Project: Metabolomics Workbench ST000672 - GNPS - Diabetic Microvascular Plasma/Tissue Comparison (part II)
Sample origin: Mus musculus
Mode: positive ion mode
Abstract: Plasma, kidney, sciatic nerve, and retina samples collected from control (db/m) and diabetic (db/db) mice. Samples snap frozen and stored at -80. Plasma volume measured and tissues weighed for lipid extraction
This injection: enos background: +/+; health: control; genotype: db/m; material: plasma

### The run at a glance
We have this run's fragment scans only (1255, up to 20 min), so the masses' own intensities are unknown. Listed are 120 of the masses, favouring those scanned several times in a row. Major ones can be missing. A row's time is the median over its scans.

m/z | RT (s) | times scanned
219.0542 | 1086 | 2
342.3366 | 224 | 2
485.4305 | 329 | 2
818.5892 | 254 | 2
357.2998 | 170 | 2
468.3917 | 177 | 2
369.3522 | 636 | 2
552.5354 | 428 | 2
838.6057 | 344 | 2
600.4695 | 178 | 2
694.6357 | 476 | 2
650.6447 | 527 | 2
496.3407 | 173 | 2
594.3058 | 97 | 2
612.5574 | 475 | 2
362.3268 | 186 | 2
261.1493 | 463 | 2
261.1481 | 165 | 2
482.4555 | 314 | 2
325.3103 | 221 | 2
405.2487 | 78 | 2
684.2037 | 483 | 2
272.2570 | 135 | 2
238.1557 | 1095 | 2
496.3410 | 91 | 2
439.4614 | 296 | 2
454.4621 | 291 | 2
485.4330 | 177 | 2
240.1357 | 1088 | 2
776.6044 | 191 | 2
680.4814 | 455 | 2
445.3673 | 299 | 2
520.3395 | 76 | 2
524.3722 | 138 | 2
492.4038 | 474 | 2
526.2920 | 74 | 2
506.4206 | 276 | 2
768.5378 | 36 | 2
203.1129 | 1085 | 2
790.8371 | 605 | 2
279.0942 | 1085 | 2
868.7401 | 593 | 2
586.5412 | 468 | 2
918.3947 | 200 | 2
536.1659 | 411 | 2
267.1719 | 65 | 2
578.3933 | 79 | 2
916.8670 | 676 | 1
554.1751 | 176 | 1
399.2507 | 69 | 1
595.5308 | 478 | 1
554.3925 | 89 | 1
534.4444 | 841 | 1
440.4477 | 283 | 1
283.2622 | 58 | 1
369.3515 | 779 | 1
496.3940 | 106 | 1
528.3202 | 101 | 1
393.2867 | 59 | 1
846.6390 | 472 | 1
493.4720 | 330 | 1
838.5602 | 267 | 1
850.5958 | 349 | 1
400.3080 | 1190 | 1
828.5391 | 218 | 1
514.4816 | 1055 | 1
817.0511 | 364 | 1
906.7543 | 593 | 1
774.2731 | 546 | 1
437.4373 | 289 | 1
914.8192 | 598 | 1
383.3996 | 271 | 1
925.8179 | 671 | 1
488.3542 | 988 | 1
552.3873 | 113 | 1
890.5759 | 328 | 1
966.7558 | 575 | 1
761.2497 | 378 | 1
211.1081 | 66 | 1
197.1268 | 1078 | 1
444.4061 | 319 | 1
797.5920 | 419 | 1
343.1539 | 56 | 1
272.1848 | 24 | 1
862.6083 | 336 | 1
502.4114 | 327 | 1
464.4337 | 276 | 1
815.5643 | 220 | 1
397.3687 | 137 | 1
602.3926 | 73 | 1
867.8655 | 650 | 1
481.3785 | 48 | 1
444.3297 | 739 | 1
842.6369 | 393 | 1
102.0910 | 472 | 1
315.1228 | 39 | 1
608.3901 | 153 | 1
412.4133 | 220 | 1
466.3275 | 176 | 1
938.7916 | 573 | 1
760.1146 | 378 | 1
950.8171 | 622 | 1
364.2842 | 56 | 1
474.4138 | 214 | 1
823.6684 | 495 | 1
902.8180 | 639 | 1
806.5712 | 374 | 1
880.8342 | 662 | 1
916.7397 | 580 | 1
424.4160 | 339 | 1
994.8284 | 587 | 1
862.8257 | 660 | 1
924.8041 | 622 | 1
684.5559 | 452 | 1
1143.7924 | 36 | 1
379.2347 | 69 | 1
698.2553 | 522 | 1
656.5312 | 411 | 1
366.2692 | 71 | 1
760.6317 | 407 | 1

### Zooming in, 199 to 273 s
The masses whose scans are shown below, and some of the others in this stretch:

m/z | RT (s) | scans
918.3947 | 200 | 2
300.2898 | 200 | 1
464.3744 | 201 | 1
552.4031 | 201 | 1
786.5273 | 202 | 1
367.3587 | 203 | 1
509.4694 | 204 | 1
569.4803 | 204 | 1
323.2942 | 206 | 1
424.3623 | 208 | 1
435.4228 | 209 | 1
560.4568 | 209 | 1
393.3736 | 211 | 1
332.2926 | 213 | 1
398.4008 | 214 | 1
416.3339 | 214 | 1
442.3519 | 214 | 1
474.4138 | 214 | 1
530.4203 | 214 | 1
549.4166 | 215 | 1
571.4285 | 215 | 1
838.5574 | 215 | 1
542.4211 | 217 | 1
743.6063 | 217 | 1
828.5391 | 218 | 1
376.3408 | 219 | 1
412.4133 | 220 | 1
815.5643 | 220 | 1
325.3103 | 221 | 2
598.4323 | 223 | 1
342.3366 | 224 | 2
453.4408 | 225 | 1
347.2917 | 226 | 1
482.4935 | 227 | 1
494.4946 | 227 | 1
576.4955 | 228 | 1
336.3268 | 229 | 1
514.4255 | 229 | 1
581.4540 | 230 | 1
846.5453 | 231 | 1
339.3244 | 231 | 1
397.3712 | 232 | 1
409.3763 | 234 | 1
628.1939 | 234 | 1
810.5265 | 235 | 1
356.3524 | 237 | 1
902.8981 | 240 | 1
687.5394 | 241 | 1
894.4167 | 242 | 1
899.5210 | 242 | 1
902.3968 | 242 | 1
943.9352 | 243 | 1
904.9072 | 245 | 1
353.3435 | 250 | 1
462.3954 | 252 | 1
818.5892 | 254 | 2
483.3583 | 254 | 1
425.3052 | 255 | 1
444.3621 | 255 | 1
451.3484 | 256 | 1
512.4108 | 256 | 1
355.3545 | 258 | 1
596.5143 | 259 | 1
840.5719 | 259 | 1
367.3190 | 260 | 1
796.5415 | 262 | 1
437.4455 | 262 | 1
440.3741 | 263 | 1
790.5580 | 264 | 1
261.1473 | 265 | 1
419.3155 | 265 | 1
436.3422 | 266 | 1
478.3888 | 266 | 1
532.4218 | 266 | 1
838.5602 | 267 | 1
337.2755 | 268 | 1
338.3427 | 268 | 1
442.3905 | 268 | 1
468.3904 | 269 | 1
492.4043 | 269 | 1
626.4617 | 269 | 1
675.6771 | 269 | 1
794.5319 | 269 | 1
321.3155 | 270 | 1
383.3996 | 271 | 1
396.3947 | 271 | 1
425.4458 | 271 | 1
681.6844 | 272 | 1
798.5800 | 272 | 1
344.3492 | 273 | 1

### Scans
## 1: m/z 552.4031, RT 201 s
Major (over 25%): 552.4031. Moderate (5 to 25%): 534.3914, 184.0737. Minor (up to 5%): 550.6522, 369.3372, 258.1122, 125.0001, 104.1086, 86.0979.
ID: Fragments are those of a lysophosphatidylcholine. Mass fits LPC 20:0, C28H58NO7P, as [M+H]+. The spectrum gives chain length, not branching or attachment site.
Assigned peaks:
  125.0001: C2H6O4P+
  184.0737: C5H15NO4P+
  369.3372: C23H45O3+ (loss of C5H14NO4P)
  534.3914: C28H57NO6P+ (loss of H2O)
  552.4031: C28H59NO7P+ precursor

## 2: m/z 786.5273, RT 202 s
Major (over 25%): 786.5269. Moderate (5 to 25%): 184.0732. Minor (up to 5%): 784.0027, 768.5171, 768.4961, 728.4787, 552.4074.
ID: Ion C42H77NO10P+, likely [M+H]+ of C42H76NO10P; structure open. Estimated probability 0.72.
Assigned peaks:
  184.0732: C5H15NO4P+
  552.4074: C28H59NO7P+
  768.5171: C42H75NO9P+ (loss of H2O)
  786.5269: C42H77NO10P+ precursor

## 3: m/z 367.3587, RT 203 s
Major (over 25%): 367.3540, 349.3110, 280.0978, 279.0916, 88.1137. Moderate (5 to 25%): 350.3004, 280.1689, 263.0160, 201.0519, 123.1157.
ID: Unassigned.

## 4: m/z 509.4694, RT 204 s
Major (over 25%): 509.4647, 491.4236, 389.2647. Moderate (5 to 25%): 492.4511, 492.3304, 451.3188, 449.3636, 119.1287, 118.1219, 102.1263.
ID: Low-mass fragments fit 119.1287 C4H15N4+.

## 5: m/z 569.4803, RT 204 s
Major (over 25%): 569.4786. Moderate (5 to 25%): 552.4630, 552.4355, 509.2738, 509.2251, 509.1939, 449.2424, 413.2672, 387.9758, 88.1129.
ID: Low-mass fragments fit 88.1129 C5H14N+.

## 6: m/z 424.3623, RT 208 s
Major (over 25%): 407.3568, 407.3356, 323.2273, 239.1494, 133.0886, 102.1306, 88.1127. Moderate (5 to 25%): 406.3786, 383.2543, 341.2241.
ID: Losses from the precursor: NH3 to 407.3356. Low-mass fragments fit 88.1127 C5H14N+.

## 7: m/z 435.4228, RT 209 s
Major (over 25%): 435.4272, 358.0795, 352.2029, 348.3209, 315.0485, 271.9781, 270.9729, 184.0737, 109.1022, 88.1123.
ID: Low-mass fragments fit 109.1022 C8H13+, 88.1123 C5H14N+.

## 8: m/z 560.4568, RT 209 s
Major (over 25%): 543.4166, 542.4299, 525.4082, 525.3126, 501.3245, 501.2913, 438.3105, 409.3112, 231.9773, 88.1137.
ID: Not annotated.

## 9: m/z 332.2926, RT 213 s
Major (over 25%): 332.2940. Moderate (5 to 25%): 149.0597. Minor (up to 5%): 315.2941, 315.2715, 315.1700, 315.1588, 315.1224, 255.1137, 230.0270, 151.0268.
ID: Best ion formula, uncertain: C20H39NNaO+. Another ion of the same compound would help confirm this.

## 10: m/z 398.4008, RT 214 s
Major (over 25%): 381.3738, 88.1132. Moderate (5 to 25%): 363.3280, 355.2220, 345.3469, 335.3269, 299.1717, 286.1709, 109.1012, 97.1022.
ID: Best ion formula, uncertain: C25H52NO2+. Estimated probability 0.80.
Assigned peaks:
  97.1022: C7H13+
  109.1012: C8H13+
  381.3738: C25H49O2+ (loss of NH3)

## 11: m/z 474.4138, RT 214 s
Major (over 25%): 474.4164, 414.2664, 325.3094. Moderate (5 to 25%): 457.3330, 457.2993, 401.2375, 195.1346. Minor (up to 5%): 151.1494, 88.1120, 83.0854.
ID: Low-mass fragments fit 151.1494 C11H19+, 88.1120 C5H14N+, 83.0854 C6H11+.

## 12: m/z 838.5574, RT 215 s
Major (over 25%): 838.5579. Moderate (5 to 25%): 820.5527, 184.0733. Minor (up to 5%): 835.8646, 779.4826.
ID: Ion C46H81NO10P+, likely [M+H]+ of C46H80NO10P; structure open. Estimated probability 0.79.
Assigned peaks:
  184.0733: C5H15NO4P+
  820.5527: C46H79NO9P+ (loss of H2O)
  838.5579: C46H81NO10P+ precursor

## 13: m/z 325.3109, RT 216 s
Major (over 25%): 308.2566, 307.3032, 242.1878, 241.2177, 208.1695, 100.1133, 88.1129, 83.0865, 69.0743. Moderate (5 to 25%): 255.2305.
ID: Best ion formula, uncertain: C21H41O2+.

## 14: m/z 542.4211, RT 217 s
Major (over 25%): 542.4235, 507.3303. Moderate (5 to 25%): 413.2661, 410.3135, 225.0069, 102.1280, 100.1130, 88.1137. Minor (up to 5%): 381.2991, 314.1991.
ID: Low-mass fragments fit 102.1280 C6H16N+, 100.1130 C6H14N+.

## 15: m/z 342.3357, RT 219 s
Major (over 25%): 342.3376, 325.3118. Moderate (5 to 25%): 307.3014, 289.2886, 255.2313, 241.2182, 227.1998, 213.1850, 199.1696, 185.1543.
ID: The ion is C21H44NO2+. Estimated probability 0.99.
Chance of each structure for C21H40O2 [M+NH4]+:
  10-[(1R,2S)-2-octylcyclopropyl]decanoic acid, CCCCCCCCC1CC1CCCCCCCCCC(=O)O 0.10
  none of these 0.90
Assigned peaks:
  185.1543: C11H21O2+ (loss of C10H23N)
  199.1696: C12H23O2+ (loss of C9H21N)
  213.1850: C13H25O2+ (loss of C8H19N)
  227.1998: C14H27O2+ (loss of C7H17N)
  241.2182: C15H29O2+ (loss of C6H15N)
  255.2313: C16H31O2+ (loss of C5H13N)
  289.2886: C21H37+ (loss of 2 H2O + NH3)
  307.3014: C21H39O+ (loss of H2O + NH3)
  325.3118: C21H41O2+ (loss of NH3)
  342.3376: C21H44NO2+ precursor

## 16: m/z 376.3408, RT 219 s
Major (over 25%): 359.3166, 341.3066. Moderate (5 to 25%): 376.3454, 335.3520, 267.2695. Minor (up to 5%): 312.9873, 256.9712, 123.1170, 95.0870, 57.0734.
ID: Ion C21H46NO4+, likely [M+NH4]+ of C21H42O4; structure open. Estimated probability 0.98.
Assigned peaks:
  267.2695: C18H35O+
  341.3066: C21H41O3+ (loss of H2O + NH3)
  359.3166: C21H43O4+ (loss of NH3)
  376.3454: C21H46NO4+ precursor

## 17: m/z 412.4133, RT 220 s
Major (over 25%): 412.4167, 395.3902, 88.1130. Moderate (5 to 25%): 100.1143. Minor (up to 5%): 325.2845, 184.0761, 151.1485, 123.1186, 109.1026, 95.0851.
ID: The ion is C26H54NO2+. Estimated probability 1.00. Likely class: Fatty Acyls.
Assigned peaks:
  395.3902: C26H51O2+ (loss of NH3)
  412.4167: C26H54NO2+ precursor

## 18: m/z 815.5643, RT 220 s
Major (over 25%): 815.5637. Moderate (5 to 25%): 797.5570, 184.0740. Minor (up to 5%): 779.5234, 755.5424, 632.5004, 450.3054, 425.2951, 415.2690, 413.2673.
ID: A weak lead: PC 36:4;O2, C44H80NO10P, [M+H]+. The selected precursor is its M+1 isotope peak. Estimated probability 0.54.

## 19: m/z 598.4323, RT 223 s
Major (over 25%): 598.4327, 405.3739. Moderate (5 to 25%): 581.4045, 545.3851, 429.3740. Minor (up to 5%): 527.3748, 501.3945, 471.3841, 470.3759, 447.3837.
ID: Ion C33H60NO8+, likely [M+NH4]+ of C33H56O8; structure open. Estimated probability 0.95.
Chance of each structure for C33H56O8 [M+NH4]+:
  CCCCCCCCCCCCCCCCCCCCCc1cc(O)cc(OC2OC(C(=O)O)C(O)C(O)C2O)c1 (in silico) 0.21
  none of these 0.79
Assigned peaks:
  405.3739: C27H49O2+ (loss of C6H11NO6)
  429.3740: C29H49O2+ (loss of C4H11NO6)
  545.3851: C33H53O6+ (loss of 2 H2O + NH3)
  581.4045: C33H57O8+ (loss of NH3)
  598.4327: C33H60NO8+ precursor

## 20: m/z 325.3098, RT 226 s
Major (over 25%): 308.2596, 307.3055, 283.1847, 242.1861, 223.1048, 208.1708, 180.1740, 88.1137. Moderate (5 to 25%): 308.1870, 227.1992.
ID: Best ion formula, uncertain: C21H41O2+.

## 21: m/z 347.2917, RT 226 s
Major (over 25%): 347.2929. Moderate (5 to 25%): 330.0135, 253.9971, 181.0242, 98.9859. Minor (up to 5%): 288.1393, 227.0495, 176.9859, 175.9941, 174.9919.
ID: Best ion formula, uncertain: C21H40NaO2+. Another ion of the same compound would help confirm this.

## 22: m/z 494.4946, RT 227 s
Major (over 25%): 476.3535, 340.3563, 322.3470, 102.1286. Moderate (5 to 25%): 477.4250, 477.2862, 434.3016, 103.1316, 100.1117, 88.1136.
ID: Best ion formula, uncertain: C32H64NO2+. Estimated probability 0.77.
Assigned peaks:
  100.1117: C6H14N+
  102.1286: C6H16N+
  322.3470: C22H44N+ (loss of C10H20O2)
  340.3563: C22H46NO+ (loss of C10H18O)

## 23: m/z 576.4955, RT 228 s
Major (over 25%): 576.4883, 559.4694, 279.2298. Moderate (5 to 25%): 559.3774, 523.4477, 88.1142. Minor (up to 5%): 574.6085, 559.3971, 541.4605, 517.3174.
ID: Losses from the precursor: NH3 to 559.4694. Ranked ion formulas (unconfirmed): C31H66N3O6+ 0.10.

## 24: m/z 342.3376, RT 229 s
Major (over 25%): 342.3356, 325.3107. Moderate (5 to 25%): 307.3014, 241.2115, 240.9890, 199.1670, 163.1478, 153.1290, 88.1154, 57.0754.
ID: Best ion formula, uncertain: C21H44NO2+. Estimated probability 0.88.
Assigned peaks:
  153.1290: C10H17O+
  163.1478: C12H19+
  307.3014: C21H39O+ (loss of H2O + NH3)
  325.3107: C21H41O2+ (loss of NH3)
  342.3356: C21H44NO2+ precursor

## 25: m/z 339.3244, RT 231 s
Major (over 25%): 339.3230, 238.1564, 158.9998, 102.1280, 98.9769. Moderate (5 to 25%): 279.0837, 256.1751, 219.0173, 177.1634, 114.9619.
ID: Low-mass fragments fit 102.1280 C6H16N+.

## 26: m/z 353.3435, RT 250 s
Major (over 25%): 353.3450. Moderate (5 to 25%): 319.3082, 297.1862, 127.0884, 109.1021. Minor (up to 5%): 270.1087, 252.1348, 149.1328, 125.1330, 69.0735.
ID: Low-mass fragments fit 149.1328 C11H17+, 125.1330 C9H17+, 109.1021 C8H13+.

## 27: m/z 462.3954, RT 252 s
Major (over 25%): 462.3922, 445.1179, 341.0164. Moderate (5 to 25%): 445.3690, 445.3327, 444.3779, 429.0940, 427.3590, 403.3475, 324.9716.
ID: Losses from the precursor: NH3 to 445.3690, H2O + NH3 to 427.3590.

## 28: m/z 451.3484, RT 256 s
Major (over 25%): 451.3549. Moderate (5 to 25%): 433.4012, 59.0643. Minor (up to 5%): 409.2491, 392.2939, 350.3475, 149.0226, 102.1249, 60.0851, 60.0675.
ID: No annotation.

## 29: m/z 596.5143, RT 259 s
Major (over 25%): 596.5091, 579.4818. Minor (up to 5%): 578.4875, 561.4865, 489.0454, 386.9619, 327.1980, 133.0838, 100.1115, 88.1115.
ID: Tentatively CCCCCCCCCCCCCCCCCCOCCOCCOCCOCCOCCOCCOCCO or a related isomer (C32H66O8, [M+NH4]+). A better scan would help confirm this. Estimated probability 0.53.
Assigned peaks:
  579.4818: C32H67O8+ (loss of NH3)
  596.5091: C32H70NO8+ precursor

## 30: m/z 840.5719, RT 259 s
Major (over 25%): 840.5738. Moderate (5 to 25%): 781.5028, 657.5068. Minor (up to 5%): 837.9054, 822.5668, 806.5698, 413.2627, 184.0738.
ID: Losses from the precursor: H2O to 822.5668, C3H9N to 781.5028.

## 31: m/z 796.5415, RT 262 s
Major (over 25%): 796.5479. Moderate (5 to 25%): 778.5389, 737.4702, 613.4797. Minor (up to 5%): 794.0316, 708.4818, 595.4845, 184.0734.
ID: Best ion formula, uncertain: C42H80NNaO9P+. Another ion of the same compound would help confirm this. Estimated probability 0.64.
Assigned peaks:
  778.5389: C42H78NNaO8P+ (loss of H2O)
  796.5479: C42H80NNaO9P+ precursor

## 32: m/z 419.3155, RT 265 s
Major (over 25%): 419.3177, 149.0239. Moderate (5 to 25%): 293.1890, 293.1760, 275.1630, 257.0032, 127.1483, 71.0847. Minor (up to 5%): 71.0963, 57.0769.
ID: Best ion formula, uncertain: C26H43O4+. A better scan would help confirm this. Estimated probability 0.69.
Chance of each structure for C26H42O4 [M+H]+:
  Diisononyl phthalate, CC(C)CCCCCCOC(=O)c1ccccc1C(=O)OCCCCCCC(C)C 0.09
  bis(4,6-dimethylheptyl) benzene-1,2-dicarboxylate, CC(C)CC(C)CCCOC(=O)c1ccccc1C(=O)OCCCC(C)CC(C)C 0.03
  none of these 0.88
Assigned peaks:
  71.0847: C5H11+
  127.1483: C9H19+
  149.0239: C8H5O3+
  293.1760: C17H25O4+ (loss of C9H18)
  419.3177: C26H43O4+ precursor

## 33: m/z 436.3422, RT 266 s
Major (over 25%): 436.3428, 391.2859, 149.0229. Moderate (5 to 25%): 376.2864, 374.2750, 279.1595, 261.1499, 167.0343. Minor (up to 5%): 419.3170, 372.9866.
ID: The ion is C26H46NO4+. Estimated probability 1.00.
Assigned peaks:
  149.0229: C8H5O3+
  167.0343: C8H7O4+
  279.1595: C16H23O4+ (loss of C10H23N)
  376.2864: C23H38NO3+ (loss of C3H8O)
  391.2859: C24H39O4+ (loss of C2H7N)
  419.3170: C26H43O4+ (loss of NH3)
  436.3428: C26H46NO4+ precursor

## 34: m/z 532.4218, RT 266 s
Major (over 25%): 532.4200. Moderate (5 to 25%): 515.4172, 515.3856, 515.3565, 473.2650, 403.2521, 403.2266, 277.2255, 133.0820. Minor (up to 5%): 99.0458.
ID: Unknown.

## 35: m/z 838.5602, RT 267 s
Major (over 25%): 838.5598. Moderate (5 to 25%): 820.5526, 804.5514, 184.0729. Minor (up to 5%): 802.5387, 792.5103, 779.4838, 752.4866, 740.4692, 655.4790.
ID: Ion C46H81NO10P+, likely [M+H]+ of C46H80NO10P; structure open. Estimated probability 0.74. Likely class: Glycerophospholipids.
Assigned peaks:
  184.0729: C5H15NO4P+
  740.4692: C43H67NO7P+
  752.4866: C41H71NO9P+ (loss of C5H10O)
  779.4838: C43H72O10P+ (loss of C3H9N)
  802.5387: C46H77NO8P+ (loss of 2 H2O)
  820.5526: C46H79NO9P+ (loss of H2O)
  838.5598: C46H81NO10P+ precursor

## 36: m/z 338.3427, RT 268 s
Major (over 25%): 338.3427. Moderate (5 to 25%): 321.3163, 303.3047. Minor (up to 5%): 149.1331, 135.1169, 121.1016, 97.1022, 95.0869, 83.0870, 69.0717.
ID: The ion is C22H44NO+. Estimated probability 1.00.
Assigned peaks:
  95.0869: C7H11+
  97.1022: C7H13+
  121.1016: C9H13+
  135.1169: C10H15+
  149.1331: C11H17+
  303.3047: C22H39+ (loss of H2O + NH3)
  321.3163: C22H41O+ (loss of NH3)
  338.3427: C22H44NO+ precursor

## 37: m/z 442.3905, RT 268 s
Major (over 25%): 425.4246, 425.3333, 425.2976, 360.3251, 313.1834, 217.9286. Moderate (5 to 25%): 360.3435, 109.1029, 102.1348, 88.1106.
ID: Best ion formula, uncertain: C26H52NO4+.

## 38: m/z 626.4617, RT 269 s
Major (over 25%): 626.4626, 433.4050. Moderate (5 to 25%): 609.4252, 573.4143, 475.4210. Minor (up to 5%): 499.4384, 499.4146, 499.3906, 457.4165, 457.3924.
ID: Ion C35H64NO8+, likely [M+NH4]+ of C35H60O8; structure open. Estimated probability 0.78.
Chance of each structure for C35H60O8 [M+NH4]+:
  CCCCCCCCCCCCCCCCCCCCCCCc1cc(O)cc(OC2OC(C(=O)O)C(O)C(O)C2O)c1 (in silico) 0.14
  CCCCCCCCCCCCCCCCCCCCCc1cc(OC)c(C)c(OC2OC(C(=O)O)C(O)C(O)C2O)c1 (in silico) 0.03
  none of these 0.83
Assigned peaks:
  433.4050: C29H53O2+ (loss of C6H11NO6)
  573.4143: C35H57O6+ (loss of 2 H2O + NH3)
  626.4626: C35H64NO8+ precursor

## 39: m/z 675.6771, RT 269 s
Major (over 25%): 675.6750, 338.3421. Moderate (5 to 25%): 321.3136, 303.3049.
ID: The ion is C44H87N2O2+. Estimated probability 0.98. Likely class: Fatty Acyls.
Assigned peaks:
  303.3049: C22H39+
  338.3421: C22H44NO+
  675.6750: C44H87N2O2+ precursor

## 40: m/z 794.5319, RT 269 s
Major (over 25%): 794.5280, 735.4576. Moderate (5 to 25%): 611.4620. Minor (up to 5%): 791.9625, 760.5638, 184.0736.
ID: Probably PC 34:3;O, C42H78NO9P, as [M+Na]+. Estimated probability 0.82.
Assigned peaks:
  735.4576: C39H69NaO9P+ (loss of C3H9N)
  794.5280: C42H78NNaO9P+ precursor

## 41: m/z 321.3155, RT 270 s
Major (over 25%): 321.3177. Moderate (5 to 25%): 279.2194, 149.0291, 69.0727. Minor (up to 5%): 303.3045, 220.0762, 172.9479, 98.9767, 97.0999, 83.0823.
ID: Losses from the precursor: H2O to 303.3045.

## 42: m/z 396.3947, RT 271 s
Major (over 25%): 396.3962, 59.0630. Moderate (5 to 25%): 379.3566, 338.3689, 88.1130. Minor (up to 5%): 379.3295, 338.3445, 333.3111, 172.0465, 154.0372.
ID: Best ion formula, uncertain: C24H50N3O+. Another ion of the same compound would help confirm this.

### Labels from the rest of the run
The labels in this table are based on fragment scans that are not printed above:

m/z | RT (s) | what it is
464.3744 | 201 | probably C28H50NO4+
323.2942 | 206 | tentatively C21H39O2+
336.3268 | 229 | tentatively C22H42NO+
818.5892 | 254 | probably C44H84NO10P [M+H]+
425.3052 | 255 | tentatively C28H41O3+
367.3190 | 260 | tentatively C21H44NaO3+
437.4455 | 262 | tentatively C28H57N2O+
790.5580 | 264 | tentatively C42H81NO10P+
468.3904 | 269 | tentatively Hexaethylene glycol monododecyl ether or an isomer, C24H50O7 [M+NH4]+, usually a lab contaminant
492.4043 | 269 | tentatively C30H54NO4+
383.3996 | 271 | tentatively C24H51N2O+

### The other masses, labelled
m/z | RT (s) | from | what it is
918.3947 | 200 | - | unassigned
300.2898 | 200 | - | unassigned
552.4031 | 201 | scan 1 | LPC 20:0, C28H58NO7P [M+H]+
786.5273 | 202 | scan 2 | probably C42H76NO10P [M+H]+
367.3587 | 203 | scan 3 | unassigned
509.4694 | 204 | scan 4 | unassigned
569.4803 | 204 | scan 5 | unassigned
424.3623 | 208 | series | probably a PEG-type polymer or detergent, in a series with steps of C2H4O
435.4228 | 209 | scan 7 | unassigned
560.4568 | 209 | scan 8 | unassigned
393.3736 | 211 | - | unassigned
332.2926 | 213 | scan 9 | tentatively C20H39NNaO+
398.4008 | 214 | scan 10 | tentatively C25H52NO2+
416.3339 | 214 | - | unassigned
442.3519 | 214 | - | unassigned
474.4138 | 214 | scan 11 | unassigned
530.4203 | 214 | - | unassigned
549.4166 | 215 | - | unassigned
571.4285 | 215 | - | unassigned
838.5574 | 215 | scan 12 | probably C46H80NO10P [M+H]+
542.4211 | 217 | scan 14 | unassigned
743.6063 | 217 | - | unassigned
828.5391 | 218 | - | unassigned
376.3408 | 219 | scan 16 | probably C21H42O4 [M+NH4]+
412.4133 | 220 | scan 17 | C26H54NO2+
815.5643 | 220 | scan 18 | perhaps an isotope peak of C44H81NO10P+
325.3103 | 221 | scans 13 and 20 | tentatively C21H41O2+
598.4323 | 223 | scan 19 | probably C33H56O8 [M+NH4]+
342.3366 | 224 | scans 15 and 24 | C21H44NO2+
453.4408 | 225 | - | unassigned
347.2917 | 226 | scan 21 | tentatively C21H40NaO2+
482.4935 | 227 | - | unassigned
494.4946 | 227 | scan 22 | tentatively C32H64NO2+
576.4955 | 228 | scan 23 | unassigned
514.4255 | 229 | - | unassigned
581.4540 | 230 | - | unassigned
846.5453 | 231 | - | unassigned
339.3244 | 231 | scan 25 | unassigned
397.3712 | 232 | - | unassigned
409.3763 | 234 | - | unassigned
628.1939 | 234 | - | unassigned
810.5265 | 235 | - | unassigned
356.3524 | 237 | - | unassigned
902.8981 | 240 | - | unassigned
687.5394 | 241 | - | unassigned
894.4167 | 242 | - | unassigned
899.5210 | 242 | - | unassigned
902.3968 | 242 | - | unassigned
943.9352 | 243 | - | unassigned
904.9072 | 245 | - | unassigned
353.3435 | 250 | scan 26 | unassigned
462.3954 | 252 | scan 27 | unassigned
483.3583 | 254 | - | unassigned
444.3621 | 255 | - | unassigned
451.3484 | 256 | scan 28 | unassigned
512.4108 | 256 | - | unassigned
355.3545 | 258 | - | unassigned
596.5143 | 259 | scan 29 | tentatively CCCCCCCCCCCCCCCCCCOCCOCCOCCOCCOCCOCCOCCO or an isomer, C32H66O8 [M+NH4]+, usually a lab contaminant
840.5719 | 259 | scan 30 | unassigned
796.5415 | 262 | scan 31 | tentatively C42H80NNaO9P+
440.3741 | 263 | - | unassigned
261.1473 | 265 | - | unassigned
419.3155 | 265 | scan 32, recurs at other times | tentatively C26H43O4+ (perhaps background, or a peak's tail)
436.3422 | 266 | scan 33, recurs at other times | C26H46NO4+ (perhaps background, or a peak's tail)
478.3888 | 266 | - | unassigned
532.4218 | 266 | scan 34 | unassigned
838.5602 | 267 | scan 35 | probably C46H80NO10P [M+H]+
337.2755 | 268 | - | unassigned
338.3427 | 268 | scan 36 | C22H44NO+
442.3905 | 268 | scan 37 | tentatively C26H52NO4+
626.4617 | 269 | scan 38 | probably C35H60O8 [M+NH4]+
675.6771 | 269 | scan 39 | C44H87N2O2+
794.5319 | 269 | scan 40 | likely PC 34:3;O, C42H78NO9P [M+Na]+
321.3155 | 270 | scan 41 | unassigned
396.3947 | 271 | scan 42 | tentatively C24H50N3O+
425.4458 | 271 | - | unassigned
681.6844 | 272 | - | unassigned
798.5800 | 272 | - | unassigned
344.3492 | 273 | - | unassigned